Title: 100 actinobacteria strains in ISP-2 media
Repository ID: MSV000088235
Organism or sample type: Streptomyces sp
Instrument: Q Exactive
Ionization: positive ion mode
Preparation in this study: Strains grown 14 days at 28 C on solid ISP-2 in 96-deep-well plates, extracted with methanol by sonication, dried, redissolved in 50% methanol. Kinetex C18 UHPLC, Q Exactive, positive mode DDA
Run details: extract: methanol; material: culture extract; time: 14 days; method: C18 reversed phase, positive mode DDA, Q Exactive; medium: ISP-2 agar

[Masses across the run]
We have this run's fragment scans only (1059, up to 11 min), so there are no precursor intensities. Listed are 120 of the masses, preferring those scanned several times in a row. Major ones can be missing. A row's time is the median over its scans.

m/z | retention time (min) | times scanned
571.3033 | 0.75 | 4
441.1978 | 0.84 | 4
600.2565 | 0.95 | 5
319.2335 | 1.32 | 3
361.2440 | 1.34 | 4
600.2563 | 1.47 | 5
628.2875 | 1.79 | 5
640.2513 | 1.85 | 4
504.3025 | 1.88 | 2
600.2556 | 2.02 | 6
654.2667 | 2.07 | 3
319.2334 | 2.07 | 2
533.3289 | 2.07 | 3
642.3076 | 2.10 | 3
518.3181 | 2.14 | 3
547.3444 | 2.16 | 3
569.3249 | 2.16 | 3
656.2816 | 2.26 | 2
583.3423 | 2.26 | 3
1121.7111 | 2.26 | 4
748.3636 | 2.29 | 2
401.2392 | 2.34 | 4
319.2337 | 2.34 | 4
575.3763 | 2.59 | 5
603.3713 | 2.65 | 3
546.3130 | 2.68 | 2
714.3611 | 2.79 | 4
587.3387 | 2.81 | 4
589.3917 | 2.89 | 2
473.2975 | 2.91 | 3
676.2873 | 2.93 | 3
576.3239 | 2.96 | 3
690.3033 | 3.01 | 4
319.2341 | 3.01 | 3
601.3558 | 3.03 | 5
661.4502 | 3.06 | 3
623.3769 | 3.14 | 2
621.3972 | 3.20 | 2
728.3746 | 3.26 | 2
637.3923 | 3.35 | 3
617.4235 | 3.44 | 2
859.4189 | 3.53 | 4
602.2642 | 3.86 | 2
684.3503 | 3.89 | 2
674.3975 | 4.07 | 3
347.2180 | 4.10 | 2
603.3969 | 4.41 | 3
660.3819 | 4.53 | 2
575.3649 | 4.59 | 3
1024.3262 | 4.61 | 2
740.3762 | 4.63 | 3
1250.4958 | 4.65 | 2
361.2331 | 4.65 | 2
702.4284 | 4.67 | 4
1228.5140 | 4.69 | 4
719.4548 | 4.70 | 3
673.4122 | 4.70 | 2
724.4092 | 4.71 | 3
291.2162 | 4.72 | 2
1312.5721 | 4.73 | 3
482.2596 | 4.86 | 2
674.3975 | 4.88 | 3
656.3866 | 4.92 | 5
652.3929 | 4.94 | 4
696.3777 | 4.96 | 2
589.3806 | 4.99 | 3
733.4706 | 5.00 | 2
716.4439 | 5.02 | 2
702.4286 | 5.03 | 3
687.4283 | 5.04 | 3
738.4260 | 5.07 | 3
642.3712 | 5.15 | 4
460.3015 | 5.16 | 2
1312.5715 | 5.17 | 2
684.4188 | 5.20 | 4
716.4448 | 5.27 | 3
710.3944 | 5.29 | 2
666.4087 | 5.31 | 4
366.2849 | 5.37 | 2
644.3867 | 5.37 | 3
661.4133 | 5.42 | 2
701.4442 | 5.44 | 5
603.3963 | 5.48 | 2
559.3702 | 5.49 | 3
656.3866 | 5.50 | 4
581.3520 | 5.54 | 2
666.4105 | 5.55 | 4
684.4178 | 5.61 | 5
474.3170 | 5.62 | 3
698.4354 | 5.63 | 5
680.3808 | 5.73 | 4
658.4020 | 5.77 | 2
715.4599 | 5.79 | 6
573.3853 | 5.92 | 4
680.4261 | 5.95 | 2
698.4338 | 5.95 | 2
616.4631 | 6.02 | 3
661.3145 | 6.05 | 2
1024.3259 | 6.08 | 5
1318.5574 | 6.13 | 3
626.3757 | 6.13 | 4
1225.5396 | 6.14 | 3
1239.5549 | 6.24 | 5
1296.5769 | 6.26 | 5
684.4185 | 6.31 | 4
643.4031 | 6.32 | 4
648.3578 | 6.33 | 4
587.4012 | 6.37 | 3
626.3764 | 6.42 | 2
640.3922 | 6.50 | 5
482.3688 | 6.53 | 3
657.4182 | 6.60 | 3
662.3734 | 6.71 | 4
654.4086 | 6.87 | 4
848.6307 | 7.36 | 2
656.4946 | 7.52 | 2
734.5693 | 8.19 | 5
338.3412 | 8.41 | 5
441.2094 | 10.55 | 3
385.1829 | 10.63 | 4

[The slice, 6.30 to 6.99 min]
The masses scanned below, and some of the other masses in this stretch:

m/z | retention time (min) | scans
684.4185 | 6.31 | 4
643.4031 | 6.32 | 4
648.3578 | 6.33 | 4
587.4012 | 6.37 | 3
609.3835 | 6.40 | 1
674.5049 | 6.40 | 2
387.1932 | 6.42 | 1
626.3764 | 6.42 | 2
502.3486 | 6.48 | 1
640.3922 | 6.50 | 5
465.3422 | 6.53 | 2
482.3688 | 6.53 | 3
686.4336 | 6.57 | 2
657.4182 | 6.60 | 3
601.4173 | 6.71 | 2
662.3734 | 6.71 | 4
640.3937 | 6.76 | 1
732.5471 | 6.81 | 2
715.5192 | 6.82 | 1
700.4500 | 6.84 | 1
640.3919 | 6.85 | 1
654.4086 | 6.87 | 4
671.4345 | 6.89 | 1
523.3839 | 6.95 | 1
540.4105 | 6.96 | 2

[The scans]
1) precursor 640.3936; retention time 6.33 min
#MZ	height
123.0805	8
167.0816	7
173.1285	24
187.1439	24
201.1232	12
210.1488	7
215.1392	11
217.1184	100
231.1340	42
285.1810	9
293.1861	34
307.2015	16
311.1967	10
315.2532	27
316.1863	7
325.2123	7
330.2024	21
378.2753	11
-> Fragments with one fitting formula: 173.1285 C8H17N2O2+, 167.0816 C8H11N2O2+, 123.0805 C8H11O+. No confident formula. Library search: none.

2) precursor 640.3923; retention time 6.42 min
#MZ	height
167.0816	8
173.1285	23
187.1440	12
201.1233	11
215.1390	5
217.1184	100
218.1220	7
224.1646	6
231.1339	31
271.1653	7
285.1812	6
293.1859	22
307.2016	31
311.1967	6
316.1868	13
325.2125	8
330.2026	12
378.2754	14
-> Fragments with one fitting formula: 173.1285 C8H17N2O2+, 167.0816 C8H11N2O2+. Ranked ion formulas (unconfirmed): C31H54N5O9+, score 0.10. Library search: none.

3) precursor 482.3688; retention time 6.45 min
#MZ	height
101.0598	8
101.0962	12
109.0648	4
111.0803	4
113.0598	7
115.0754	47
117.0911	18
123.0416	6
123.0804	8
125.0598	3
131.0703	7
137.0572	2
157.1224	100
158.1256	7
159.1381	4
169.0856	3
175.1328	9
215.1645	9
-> C24H52NO8+; most likely C24H48O8 as [M+NH4]+. No structure assigned. Estimated probability 0.96. Likely class: Organooxygen compounds.
Fragment ions:
- 101.0598: C5H9O2+
- 101.0962: C6H13O+
- 111.0803: C7H11O+
- 113.0598: C6H9O2+
- 115.0754: C6H11O2+
- 117.0911: C6H13O2+
- 123.0804: C8H11O+
- 131.0703: C6H11O3+
- 157.1224: C9H17O2+
- 159.1381: C9H19O2+
- 175.1328: C9H19O3+
- 215.1645: C12H23O3+
Structure candidates for C24H48O8 [M+NH4]+, most likely first:
- C=CCOCC(C)OCC(C)OCC(C)OCC(C)OCC(C)OCC(C)OCC(C)O (in silico): 0.17
- other: 0.83

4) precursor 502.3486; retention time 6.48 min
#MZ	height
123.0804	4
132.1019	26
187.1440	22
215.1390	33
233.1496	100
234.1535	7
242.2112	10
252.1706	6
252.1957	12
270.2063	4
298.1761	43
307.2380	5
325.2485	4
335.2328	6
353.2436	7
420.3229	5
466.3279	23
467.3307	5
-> Ion formula probably C25H48N3O7+. Estimated probability 0.84.
Fragment ions:
- 123.0804: C8H11O+
- 132.1019: C6H14NO2+
- 187.1440: C9H19N2O2+
- 215.1390: C10H19N2O3+
- 233.1496: C10H21N2O4+
- 242.2112: C14H28NO2+
- 252.1706: C13H22N3O2+
- 252.1957: C15H26NO2+
- 270.2063: C15H28NO3+
- 298.1761: C14H24N3O4+
- 307.2380: C18H31N2O2+
- 353.2436: C19H33N2O4+
- 420.3229: C24H42N3O3+
- 466.3279: C25H44N3O5+ (2 H2O lost)

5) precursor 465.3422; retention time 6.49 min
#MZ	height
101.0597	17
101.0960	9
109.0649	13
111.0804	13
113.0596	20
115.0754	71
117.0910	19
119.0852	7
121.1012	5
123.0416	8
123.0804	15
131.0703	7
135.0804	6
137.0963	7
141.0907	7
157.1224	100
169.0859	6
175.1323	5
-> C24H49O8+; most likely C24H48O8 as [M+H]+. No structure assigned. Estimated probability 0.83.
Fragment ions:
- 101.0597: C5H9O2+
- 101.0960: C6H13O+
- 109.0649: C7H9O+
- 111.0804: C7H11O+
- 113.0596: C6H9O2+
- 115.0754: C6H11O2+
- 117.0910: C6H13O2+
- 119.0852: C9H11+
- 121.1012: C9H13+
- 123.0804: C8H11O+
- 131.0703: C6H11O3+
- 135.0804: C9H11O+
- 137.0963: C9H13O+
- 141.0907: C8H13O2+
- 157.1224: C9H17O2+
- 169.0859: C9H13O3+
- 175.1323: C9H19O3+

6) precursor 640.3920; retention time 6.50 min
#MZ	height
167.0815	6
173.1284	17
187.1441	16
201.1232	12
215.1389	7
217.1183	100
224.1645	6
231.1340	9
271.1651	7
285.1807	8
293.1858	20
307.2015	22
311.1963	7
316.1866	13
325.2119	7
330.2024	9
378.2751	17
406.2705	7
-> C31H54N5O9+; most likely C31H53N5O9 as [M+H]+. No structure assigned. This ion alone may not settle the call. Estimated probability 0.74.
Fragment ions:
- 167.0815: C8H11N2O2+
- 173.1284: C8H17N2O2+
- 187.1441: C9H19N2O2+
- 215.1389: C10H19N2O3+
- 217.1183: C9H17N2O4+
- 224.1645: C13H22NO2+
- 231.1340: C10H19N2O4+
- 271.1651: C13H23N2O4+
- 285.1807: C14H25N2O4+
- 293.1858: C16H25N2O3+
- 307.2015: C17H27N2O3+
- 311.1963: C16H27N2O4+
- 316.1866: C14H26N3O5+
- 325.2119: C17H29N2O4+
- 330.2024: C15H28N3O5+
- 378.2751: C21H36N3O3+
- 406.2705: C22H36N3O4+

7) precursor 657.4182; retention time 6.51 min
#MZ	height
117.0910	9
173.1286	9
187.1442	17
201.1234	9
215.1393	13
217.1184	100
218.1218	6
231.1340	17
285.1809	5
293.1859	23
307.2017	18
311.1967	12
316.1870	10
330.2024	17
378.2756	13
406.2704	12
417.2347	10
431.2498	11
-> C31H57N6O9+; most likely C31H53N5O9 as [M+NH4]+. No structure assigned. This ion alone may not settle the call. Estimated probability 0.75.
Fragment ions:
- 117.0910: C6H13O2+
- 173.1286: C8H17N2O2+
- 187.1442: C9H19N2O2+
- 215.1393: C10H19N2O3+
- 217.1184: C9H17N2O4+
- 231.1340: C10H19N2O4+
- 293.1859: C16H25N2O3+
- 307.2017: C17H27N2O3+
- 316.1870: C14H26N3O5+
- 330.2024: C15H28N3O5+
- 378.2756: C21H36N3O3+
- 406.2704: C22H36N3O4+
- 417.2347: C18H33N4O7+
- 431.2498: C19H35N4O7+

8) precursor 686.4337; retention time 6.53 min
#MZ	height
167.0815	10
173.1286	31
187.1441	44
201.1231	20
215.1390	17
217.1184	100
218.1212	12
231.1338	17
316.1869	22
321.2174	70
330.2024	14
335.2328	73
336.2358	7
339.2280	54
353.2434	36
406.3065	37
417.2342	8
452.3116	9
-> Fragments with one fitting formula: 173.1286 C8H17N2O2+, 167.0815 C8H11N2O2+. No confident formula. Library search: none.

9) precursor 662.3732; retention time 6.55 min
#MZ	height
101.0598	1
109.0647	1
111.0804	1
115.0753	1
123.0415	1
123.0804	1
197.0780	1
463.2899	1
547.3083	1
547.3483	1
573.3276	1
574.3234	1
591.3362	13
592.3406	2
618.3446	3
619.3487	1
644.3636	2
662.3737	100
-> C31H53N5NaO9+; most likely C31H53N5O9 as [M+Na]+. No structure assigned. Estimated probability 0.80.
Fragment ions:
- 101.0598: C5H9O2+
- 109.0647: C7H9O+
- 111.0804: C7H11O+
- 115.0753: C6H11O2+
- 123.0415: C5H8NaO2+
- 123.0804: C8H11O+
- 197.0780: C8H14NaO4+
- 547.3083: C26H44N4NaO7+
- 618.3446: C29H49N5NaO8+ (C2H4O lost)
- 644.3636: C31H51N5NaO8+ (H2O lost)
- 662.3737: C31H53N5NaO9+ (precursor)

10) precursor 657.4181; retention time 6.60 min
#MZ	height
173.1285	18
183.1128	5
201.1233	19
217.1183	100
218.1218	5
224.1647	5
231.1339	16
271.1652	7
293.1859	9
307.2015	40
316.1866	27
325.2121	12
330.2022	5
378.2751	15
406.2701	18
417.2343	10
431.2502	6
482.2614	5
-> C31H57N6O9+; most likely C31H53N5O9 as [M+NH4]+. No structure assigned. This ion alone may not settle the call. Estimated probability 0.75.
Fragment ions:
- 173.1285: C8H17N2O2+
- 183.1128: C9H15N2O2+
- 217.1183: C9H17N2O4+
- 224.1647: C13H22NO2+
- 231.1339: C10H19N2O4+
- 271.1652: C13H23N2O4+
- 293.1859: C16H25N2O3+
- 307.2015: C17H27N2O3+
- 316.1866: C14H26N3O5+
- 330.2022: C15H28N3O5+
- 378.2751: C21H36N3O3+
- 406.2701: C22H36N3O4+
- 417.2343: C18H33N4O7+
- 431.2502: C19H35N4O7+
- 482.2614: C22H36N5O7+

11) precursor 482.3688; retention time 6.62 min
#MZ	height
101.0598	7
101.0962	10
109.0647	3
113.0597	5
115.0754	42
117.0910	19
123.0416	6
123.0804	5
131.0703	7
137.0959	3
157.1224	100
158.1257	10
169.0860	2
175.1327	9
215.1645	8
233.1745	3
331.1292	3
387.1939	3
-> C24H52NO8+; most likely C24H48O8 as [M+NH4]+. No structure assigned. Estimated probability 0.96. Likely class: Organooxygen compounds.
Fragment ions:
- 101.0598: C5H9O2+
- 101.0962: C6H13O+
- 113.0597: C6H9O2+
- 115.0754: C6H11O2+
- 117.0910: C6H13O2+
- 123.0804: C8H11O+
- 131.0703: C6H11O3+
- 157.1224: C9H17O2+
- 175.1327: C9H19O3+
- 215.1645: C12H23O3+
Structure candidates for C24H48O8 [M+NH4]+, most likely first:
- C=CCOCC(C)OCC(C)OCC(C)OCC(C)OCC(C)OCC(C)OCC(C)O (in silico): 0.17
- other: 0.83

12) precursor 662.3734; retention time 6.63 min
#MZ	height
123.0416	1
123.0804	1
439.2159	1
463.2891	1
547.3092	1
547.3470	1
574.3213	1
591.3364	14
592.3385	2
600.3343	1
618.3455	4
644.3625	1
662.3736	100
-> C31H53N5NaO9+; most likely C31H53N5O9 as [M+Na]+. No structure assigned. Estimated probability 0.80.
Fragment ions:
- 123.0416: C5H8NaO2+
- 123.0804: C8H11O+
- 547.3092: C26H44N4NaO7+
- 600.3343: C29H47N5NaO7+ (C2H6O2 lost)
- 618.3455: C29H49N5NaO8+ (C2H4O lost)
- 644.3625: C31H51N5NaO8+ (H2O lost)
- 662.3736: C31H53N5NaO9+ (precursor)

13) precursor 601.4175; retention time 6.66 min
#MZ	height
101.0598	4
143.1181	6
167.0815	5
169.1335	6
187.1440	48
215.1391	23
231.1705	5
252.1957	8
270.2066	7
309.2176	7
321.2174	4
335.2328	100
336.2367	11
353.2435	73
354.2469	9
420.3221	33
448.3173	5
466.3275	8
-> C30H57N4O8+; most likely C30H56N4O8 as [M+H]+. No structure assigned. Estimated probability 0.83.
Fragment ions:
- 101.0598: C5H9O2+
- 143.1181: C7H15N2O+
- 167.0815: C8H11N2O2+
- 169.1335: C9H17N2O+
- 187.1440: C9H19N2O2+
- 215.1391: C10H19N2O3+
- 231.1705: C11H23N2O3+
- 252.1957: C15H26NO2+
- 270.2066: C15H28NO3+
- 309.2176: C17H29N2O3+
- 321.2174: C18H29N2O3+
- 335.2328: C19H31N2O3+
- 353.2435: C19H33N2O4+
- 420.3221: C24H42N3O3+
- 466.3275: C25H44N3O5+

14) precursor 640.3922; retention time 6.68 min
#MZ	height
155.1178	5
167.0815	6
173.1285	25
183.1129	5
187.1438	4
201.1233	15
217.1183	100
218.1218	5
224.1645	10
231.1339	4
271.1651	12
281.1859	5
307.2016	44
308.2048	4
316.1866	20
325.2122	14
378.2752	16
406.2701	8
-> C31H54N5O9+; most likely C31H53N5O9 as [M+H]+. No structure assigned. This ion alone may not settle the call. Estimated probability 0.73.
Fragment ions:
- 155.1178: C8H15N2O+
- 167.0815: C8H11N2O2+
- 173.1285: C8H17N2O2+
- 183.1129: C9H15N2O2+
- 187.1438: C9H19N2O2+
- 217.1183: C9H17N2O4+
- 224.1645: C13H22NO2+
- 231.1339: C10H19N2O4+
- 271.1651: C13H23N2O4+
- 281.1859: C15H25N2O3+
- 307.2016: C17H27N2O3+
- 316.1866: C14H26N3O5+
- 325.2122: C17H29N2O4+
- 378.2752: C21H36N3O3+
- 406.2701: C22H36N3O4+

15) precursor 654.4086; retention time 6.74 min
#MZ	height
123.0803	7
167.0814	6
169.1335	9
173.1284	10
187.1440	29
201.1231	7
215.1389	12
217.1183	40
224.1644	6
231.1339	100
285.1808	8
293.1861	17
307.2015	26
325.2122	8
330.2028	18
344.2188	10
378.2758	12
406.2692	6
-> C32H56N5O9+; most likely C32H55N5O9 as [M+H]+. No structure assigned. Estimated probability 0.82.
Fragment ions:
- 123.0803: C8H11O+
- 167.0814: C8H11N2O2+
- 169.1335: C9H17N2O+
- 173.1284: C8H17N2O2+
- 187.1440: C9H19N2O2+
- 215.1389: C10H19N2O3+
- 217.1183: C9H17N2O4+
- 224.1644: C13H22NO2+
- 231.1339: C10H19N2O4+
- 285.1808: C14H25N2O4+
- 293.1861: C16H25N2O3+
- 307.2015: C17H27N2O3+
- 325.2122: C17H29N2O4+
- 330.2028: C15H28N3O5+
- 344.2188: C16H30N3O5+
- 378.2758: C21H36N3O3+
- 406.2692: C22H36N3O4+

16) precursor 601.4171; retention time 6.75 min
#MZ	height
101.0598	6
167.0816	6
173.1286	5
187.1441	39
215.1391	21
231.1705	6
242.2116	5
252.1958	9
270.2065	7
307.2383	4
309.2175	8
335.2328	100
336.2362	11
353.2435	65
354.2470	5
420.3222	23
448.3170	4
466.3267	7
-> C30H57N4O8+; most likely C30H56N4O8 as [M+H]+. No structure assigned. Estimated probability 0.83.
Fragment ions:
- 101.0598: C5H9O2+
- 167.0816: C8H11N2O2+
- 173.1286: C8H17N2O2+
- 187.1441: C9H19N2O2+
- 215.1391: C10H19N2O3+
- 231.1705: C11H23N2O3+
- 242.2116: C14H28NO2+
- 252.1958: C15H26NO2+
- 270.2065: C15H28NO3+
- 307.2383: C18H31N2O2+
- 309.2175: C17H29N2O3+
- 335.2328: C19H31N2O3+
- 353.2435: C19H33N2O4+
- 420.3222: C24H42N3O3+
- 466.3267: C25H44N3O5+

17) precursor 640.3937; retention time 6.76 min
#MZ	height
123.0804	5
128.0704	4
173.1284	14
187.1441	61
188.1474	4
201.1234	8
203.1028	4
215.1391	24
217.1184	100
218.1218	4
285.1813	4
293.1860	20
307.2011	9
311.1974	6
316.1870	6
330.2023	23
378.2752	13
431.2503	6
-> This mass peaks at the same time as that of scan 9, and the two masses fit one molecule, C31H53N5O9, as [M+Na]+ there and [M+H]+ here. That would make the ion C31H54N5O9+.
Fragment ions:
- 123.0804: C8H11O+
- 173.1284: C8H17N2O2+
- 187.1441: C9H19N2O2+
- 215.1391: C10H19N2O3+
- 217.1184: C9H17N2O4+
- 293.1860: C16H25N2O3+
- 307.2011: C17H27N2O3+
- 311.1974: C16H27N2O4+
- 316.1870: C14H26N3O5+
- 330.2023: C15H28N3O5+
- 378.2752: C21H36N3O3+
- 431.2503: C19H35N4O7+

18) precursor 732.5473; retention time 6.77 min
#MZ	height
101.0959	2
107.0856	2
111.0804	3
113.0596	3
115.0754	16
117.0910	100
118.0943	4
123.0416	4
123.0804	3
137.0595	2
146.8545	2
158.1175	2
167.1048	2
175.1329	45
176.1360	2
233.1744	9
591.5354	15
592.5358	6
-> [M+NH4]+ of C36H74O13, probably PPG (12), CC(O)COC(C)COC(C)COC(C)COC(C)COC(C)COC(C)COC(C)COC(C)COC(C)COC(C)COC(C)CO. Estimated probability 0.86. Likely class: Organooxygen compounds.
Fragment ions:
- 115.0754: C6H11O2+
- 117.0910: C6H13O2+
- 175.1329: C9H19O3+
- 233.1744: C12H25O4+
Structure candidates for C36H74O13 [M+NH4]+, most likely first:
- PPG (12), CC(O)COC(C)COC(C)COC(C)COC(C)COC(C)COC(C)COC(C)COC(C)COC(C)COC(C)COC(C)CO: 0.86
- other: 0.14

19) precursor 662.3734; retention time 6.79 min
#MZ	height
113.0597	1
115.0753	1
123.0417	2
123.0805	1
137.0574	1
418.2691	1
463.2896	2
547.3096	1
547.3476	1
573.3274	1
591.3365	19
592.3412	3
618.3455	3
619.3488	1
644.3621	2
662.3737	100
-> C31H53N5NaO9+; most likely C31H53N5O9 as [M+Na]+. No structure assigned. Estimated probability 0.81.
Fragment ions:
- 123.0417: C5H8NaO2+
- 123.0805: C8H11O+
- 547.3096: C26H44N4NaO7+
- 618.3455: C29H49N5NaO8+ (C2H4O lost)
- 644.3621: C31H51N5NaO8+ (H2O lost)
- 662.3737: C31H53N5NaO9+ (precursor)

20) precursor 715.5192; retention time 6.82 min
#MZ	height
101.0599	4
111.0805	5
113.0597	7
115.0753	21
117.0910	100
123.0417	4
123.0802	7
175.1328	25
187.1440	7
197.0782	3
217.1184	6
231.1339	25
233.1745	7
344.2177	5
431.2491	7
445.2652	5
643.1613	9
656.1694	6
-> Appears at about the same time as scan 18, and together they fit one molecule, C36H74O13, as [M+NH4]+ there and [M+H]+ here. [M+H]+ of C36H74O13, probably PPG (12), CC(O)COC(C)COC(C)COC(C)COC(C)COC(C)COC(C)COC(C)COC(C)COC(C)COC(C)COC(C)CO. Estimated probability 0.75. Likely class: Organooxygen compounds.
Fragment ions:
- 111.0805: C7H11O+
- 113.0597: C6H9O2+
- 115.0753: C6H11O2+
- 117.0910: C6H13O2+
- 123.0802: C8H11O+
- 175.1328: C9H19O3+
- 233.1745: C12H25O4+
- 431.2491: C18H39O11+
- 445.2652: C19H41O11+
Structure candidates for C36H74O13 [M+H]+, most likely first:
- PPG (12), CC(O)COC(C)COC(C)COC(C)COC(C)COC(C)COC(C)COC(C)COC(C)COC(C)COC(C)COC(C)CO: 0.75
- other: 0.25

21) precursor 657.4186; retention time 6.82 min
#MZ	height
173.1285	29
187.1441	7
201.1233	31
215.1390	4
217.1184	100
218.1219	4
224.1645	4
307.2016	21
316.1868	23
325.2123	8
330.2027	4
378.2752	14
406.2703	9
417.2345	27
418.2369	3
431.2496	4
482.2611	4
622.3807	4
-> C31H57N6O9+; most likely C31H53N5O9 as [M+NH4]+. No structure assigned. This ion alone may not settle the call. Estimated probability 0.74.
Fragment ions:
- 173.1285: C8H17N2O2+
- 187.1441: C9H19N2O2+
- 215.1390: C10H19N2O3+
- 217.1184: C9H17N2O4+
- 224.1645: C13H22NO2+
- 307.2016: C17H27N2O3+
- 316.1868: C14H26N3O5+
- 330.2027: C15H28N3O5+
- 378.2752: C21H36N3O3+
- 406.2703: C22H36N3O4+
- 417.2345: C18H33N4O7+
- 431.2496: C19H35N4O7+

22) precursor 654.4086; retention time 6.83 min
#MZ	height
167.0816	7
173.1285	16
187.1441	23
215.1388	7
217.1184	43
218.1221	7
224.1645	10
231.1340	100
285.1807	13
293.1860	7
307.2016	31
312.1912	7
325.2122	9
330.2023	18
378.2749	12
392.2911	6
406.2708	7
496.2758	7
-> C32H56N5O9+; most likely C32H55N5O9 as [M+H]+. No structure assigned. Estimated probability 0.82.
Fragment ions:
- 167.0816: C8H11N2O2+
- 173.1285: C8H17N2O2+
- 187.1441: C9H19N2O2+
- 215.1388: C10H19N2O3+
- 217.1184: C9H17N2O4+
- 224.1645: C13H22NO2+
- 231.1340: C10H19N2O4+
- 285.1807: C14H25N2O4+
- 293.1860: C16H25N2O3+
- 307.2016: C17H27N2O3+
- 312.1912: C15H26N3O4+
- 325.2122: C17H29N2O4+
- 330.2023: C15H28N3O5+
- 378.2749: C21H36N3O3+
- 392.2911: C22H38N3O3+
- 406.2708: C22H36N3O4+
- 496.2758: C23H38N5O7+

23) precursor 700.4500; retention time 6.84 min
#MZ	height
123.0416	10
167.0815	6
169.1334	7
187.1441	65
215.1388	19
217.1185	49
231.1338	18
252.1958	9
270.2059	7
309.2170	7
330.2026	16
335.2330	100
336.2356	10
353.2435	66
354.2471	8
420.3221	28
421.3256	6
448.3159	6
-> Fragments with one fitting formula: 167.0815 C8H11N2O2+. No confident formula. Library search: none.

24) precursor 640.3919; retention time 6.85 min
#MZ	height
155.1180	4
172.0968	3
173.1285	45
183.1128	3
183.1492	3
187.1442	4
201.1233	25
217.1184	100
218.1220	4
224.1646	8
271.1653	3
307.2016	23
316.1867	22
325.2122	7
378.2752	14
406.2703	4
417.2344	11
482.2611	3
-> C31H54N5O9+; most likely C31H53N5O9 as [M+H]+. No structure assigned. This ion alone may not settle the call. Estimated probability 0.75.
Fragment ions:
- 173.1285: C8H17N2O2+
- 217.1184: C9H17N2O4+
- 224.1646: C13H22NO2+
- 307.2016: C17H27N2O3+
- 316.1867: C14H26N3O5+
- 325.2122: C17H29N2O4+
- 378.2752: C21H36N3O3+
- 406.2703: C22H36N3O4+
- 417.2344: C18H33N4O7+

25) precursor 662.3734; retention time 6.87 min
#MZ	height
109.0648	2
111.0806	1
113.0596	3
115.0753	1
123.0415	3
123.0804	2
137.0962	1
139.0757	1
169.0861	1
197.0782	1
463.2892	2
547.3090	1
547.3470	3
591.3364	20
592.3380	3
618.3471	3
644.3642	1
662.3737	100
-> C31H53N5NaO9+; most likely C31H53N5O9 as [M+Na]+. No structure assigned. Estimated probability 0.79.
Fragment ions:
- 109.0648: C7H9O+
- 111.0806: C7H11O+
- 113.0596: C6H9O2+
- 115.0753: C6H11O2+
- 123.0415: C5H8NaO2+
- 123.0804: C8H11O+
- 137.0962: C9H13O+
- 139.0757: C8H11O2+
- 169.0861: C9H13O3+
- 197.0782: C8H14NaO4+
- 547.3090: C26H44N4NaO7+
- 644.3642: C31H51N5NaO8+ (H2O lost)
- 662.3737: C31H53N5NaO9+ (precursor)

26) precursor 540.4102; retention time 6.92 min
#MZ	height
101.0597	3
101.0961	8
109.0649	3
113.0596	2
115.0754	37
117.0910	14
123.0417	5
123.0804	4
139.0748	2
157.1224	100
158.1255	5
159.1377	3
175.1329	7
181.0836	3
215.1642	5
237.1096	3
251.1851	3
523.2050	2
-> C27H58NO9+; most likely C27H54O9 as [M+NH4]+. No structure assigned. Estimated probability 0.95. Likely class: Organooxygen compounds.
Fragment ions:
- 101.0961: C6H13O+
- 115.0754: C6H11O2+
- 117.0910: C6H13O2+
- 157.1224: C9H17O2+
- 175.1329: C9H19O3+
- 215.1642: C12H23O3+
Structure candidates for C27H54O9 [M+NH4]+, most likely first:
- C=CCOCC(C)OCC(C)OCC(C)OCC(C)OCC(C)OCC(C)OCC(C)OCC(C)O (in silico): 0.14
- C=CCOC(C)COC(C)COC(C)COC(C)COC(C)COC(C)COC(C)COC(C)CO (in silico): 0.04
- other: 0.82

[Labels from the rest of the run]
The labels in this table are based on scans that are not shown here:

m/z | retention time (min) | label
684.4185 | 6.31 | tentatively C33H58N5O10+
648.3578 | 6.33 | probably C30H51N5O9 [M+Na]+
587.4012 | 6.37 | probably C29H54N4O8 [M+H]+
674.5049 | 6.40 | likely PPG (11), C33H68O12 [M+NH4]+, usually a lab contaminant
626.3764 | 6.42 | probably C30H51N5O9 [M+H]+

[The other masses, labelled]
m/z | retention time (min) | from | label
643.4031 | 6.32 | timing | probably [M+NH4]+ of the molecule that gives 648.3578 (C30H51N5O9)
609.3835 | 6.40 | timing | probably [M+Na]+ of the molecule that gives 587.4012 (C29H54N4O8)
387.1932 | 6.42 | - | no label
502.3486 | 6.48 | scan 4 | tentatively C25H48N3O7+
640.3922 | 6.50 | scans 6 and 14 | probably C31H53N5O9 [M+H]+
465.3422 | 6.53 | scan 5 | probably C24H48O8 [M+H]+
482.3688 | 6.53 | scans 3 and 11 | probably C24H48O8 [M+NH4]+
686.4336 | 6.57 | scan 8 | no label
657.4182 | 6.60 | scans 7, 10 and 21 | probably C31H53N5O9 [M+NH4]+
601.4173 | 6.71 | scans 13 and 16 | probably C30H56N4O8 [M+H]+
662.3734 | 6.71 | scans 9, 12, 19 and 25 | probably C31H53N5O9 [M+Na]+
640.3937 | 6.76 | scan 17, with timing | probably [M+H]+ of the molecule that gives 662.3734 (C31H53N5O9)
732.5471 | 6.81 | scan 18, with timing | probably [M+NH4]+ of the molecule that gives 715.5192 (likely PPG (12)), usually a lab contaminant
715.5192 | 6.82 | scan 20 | likely PPG (12), C36H74O13 [M+H]+, usually a lab contaminant
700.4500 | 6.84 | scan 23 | no label
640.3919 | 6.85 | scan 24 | probably C31H53N5O9 [M+H]+
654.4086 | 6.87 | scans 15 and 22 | probably C32H55N5O9 [M+H]+
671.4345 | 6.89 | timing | probably [M+NH4]+ of the molecule that gives 654.4086 (C32H55N5O9)
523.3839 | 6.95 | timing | probably [M+H]+ of the molecule that gives 540.4105 (C27H54O9)
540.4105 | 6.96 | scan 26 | probably C27H54O9 [M+NH4]+

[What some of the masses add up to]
- At 6.33 min, 2 masses probably come from one molecule, C30H51N5O9: 648.3578 [M+Na]+ and 643.4031 [M+NH4]+.
- At 6.37 min, 2 masses probably come from one molecule, C29H54N4O8: 587.4012 [M+H]+ and 609.3835 [M+Na]+.
- At 6.71 min, 2 masses probably come from one molecule, C31H53N5O9: 662.3734 [M+Na]+ and 640.3937 [M+H]+.
- At 6.82 min, 2 masses probably come from one molecule, likely PPG (12) (C36H74O13), usually a lab contaminant: 715.5192 [M+H]+ and 732.5471 [M+NH4]+.
- At 6.87 min, 2 masses probably come from one molecule, C32H55N5O9: 654.4086 [M+H]+ and 671.4345 [M+NH4]+.
- At 6.96 min, 2 masses probably come from one molecule, C27H54O9: 540.4105 [M+NH4]+ and 523.3839 [M+H]+.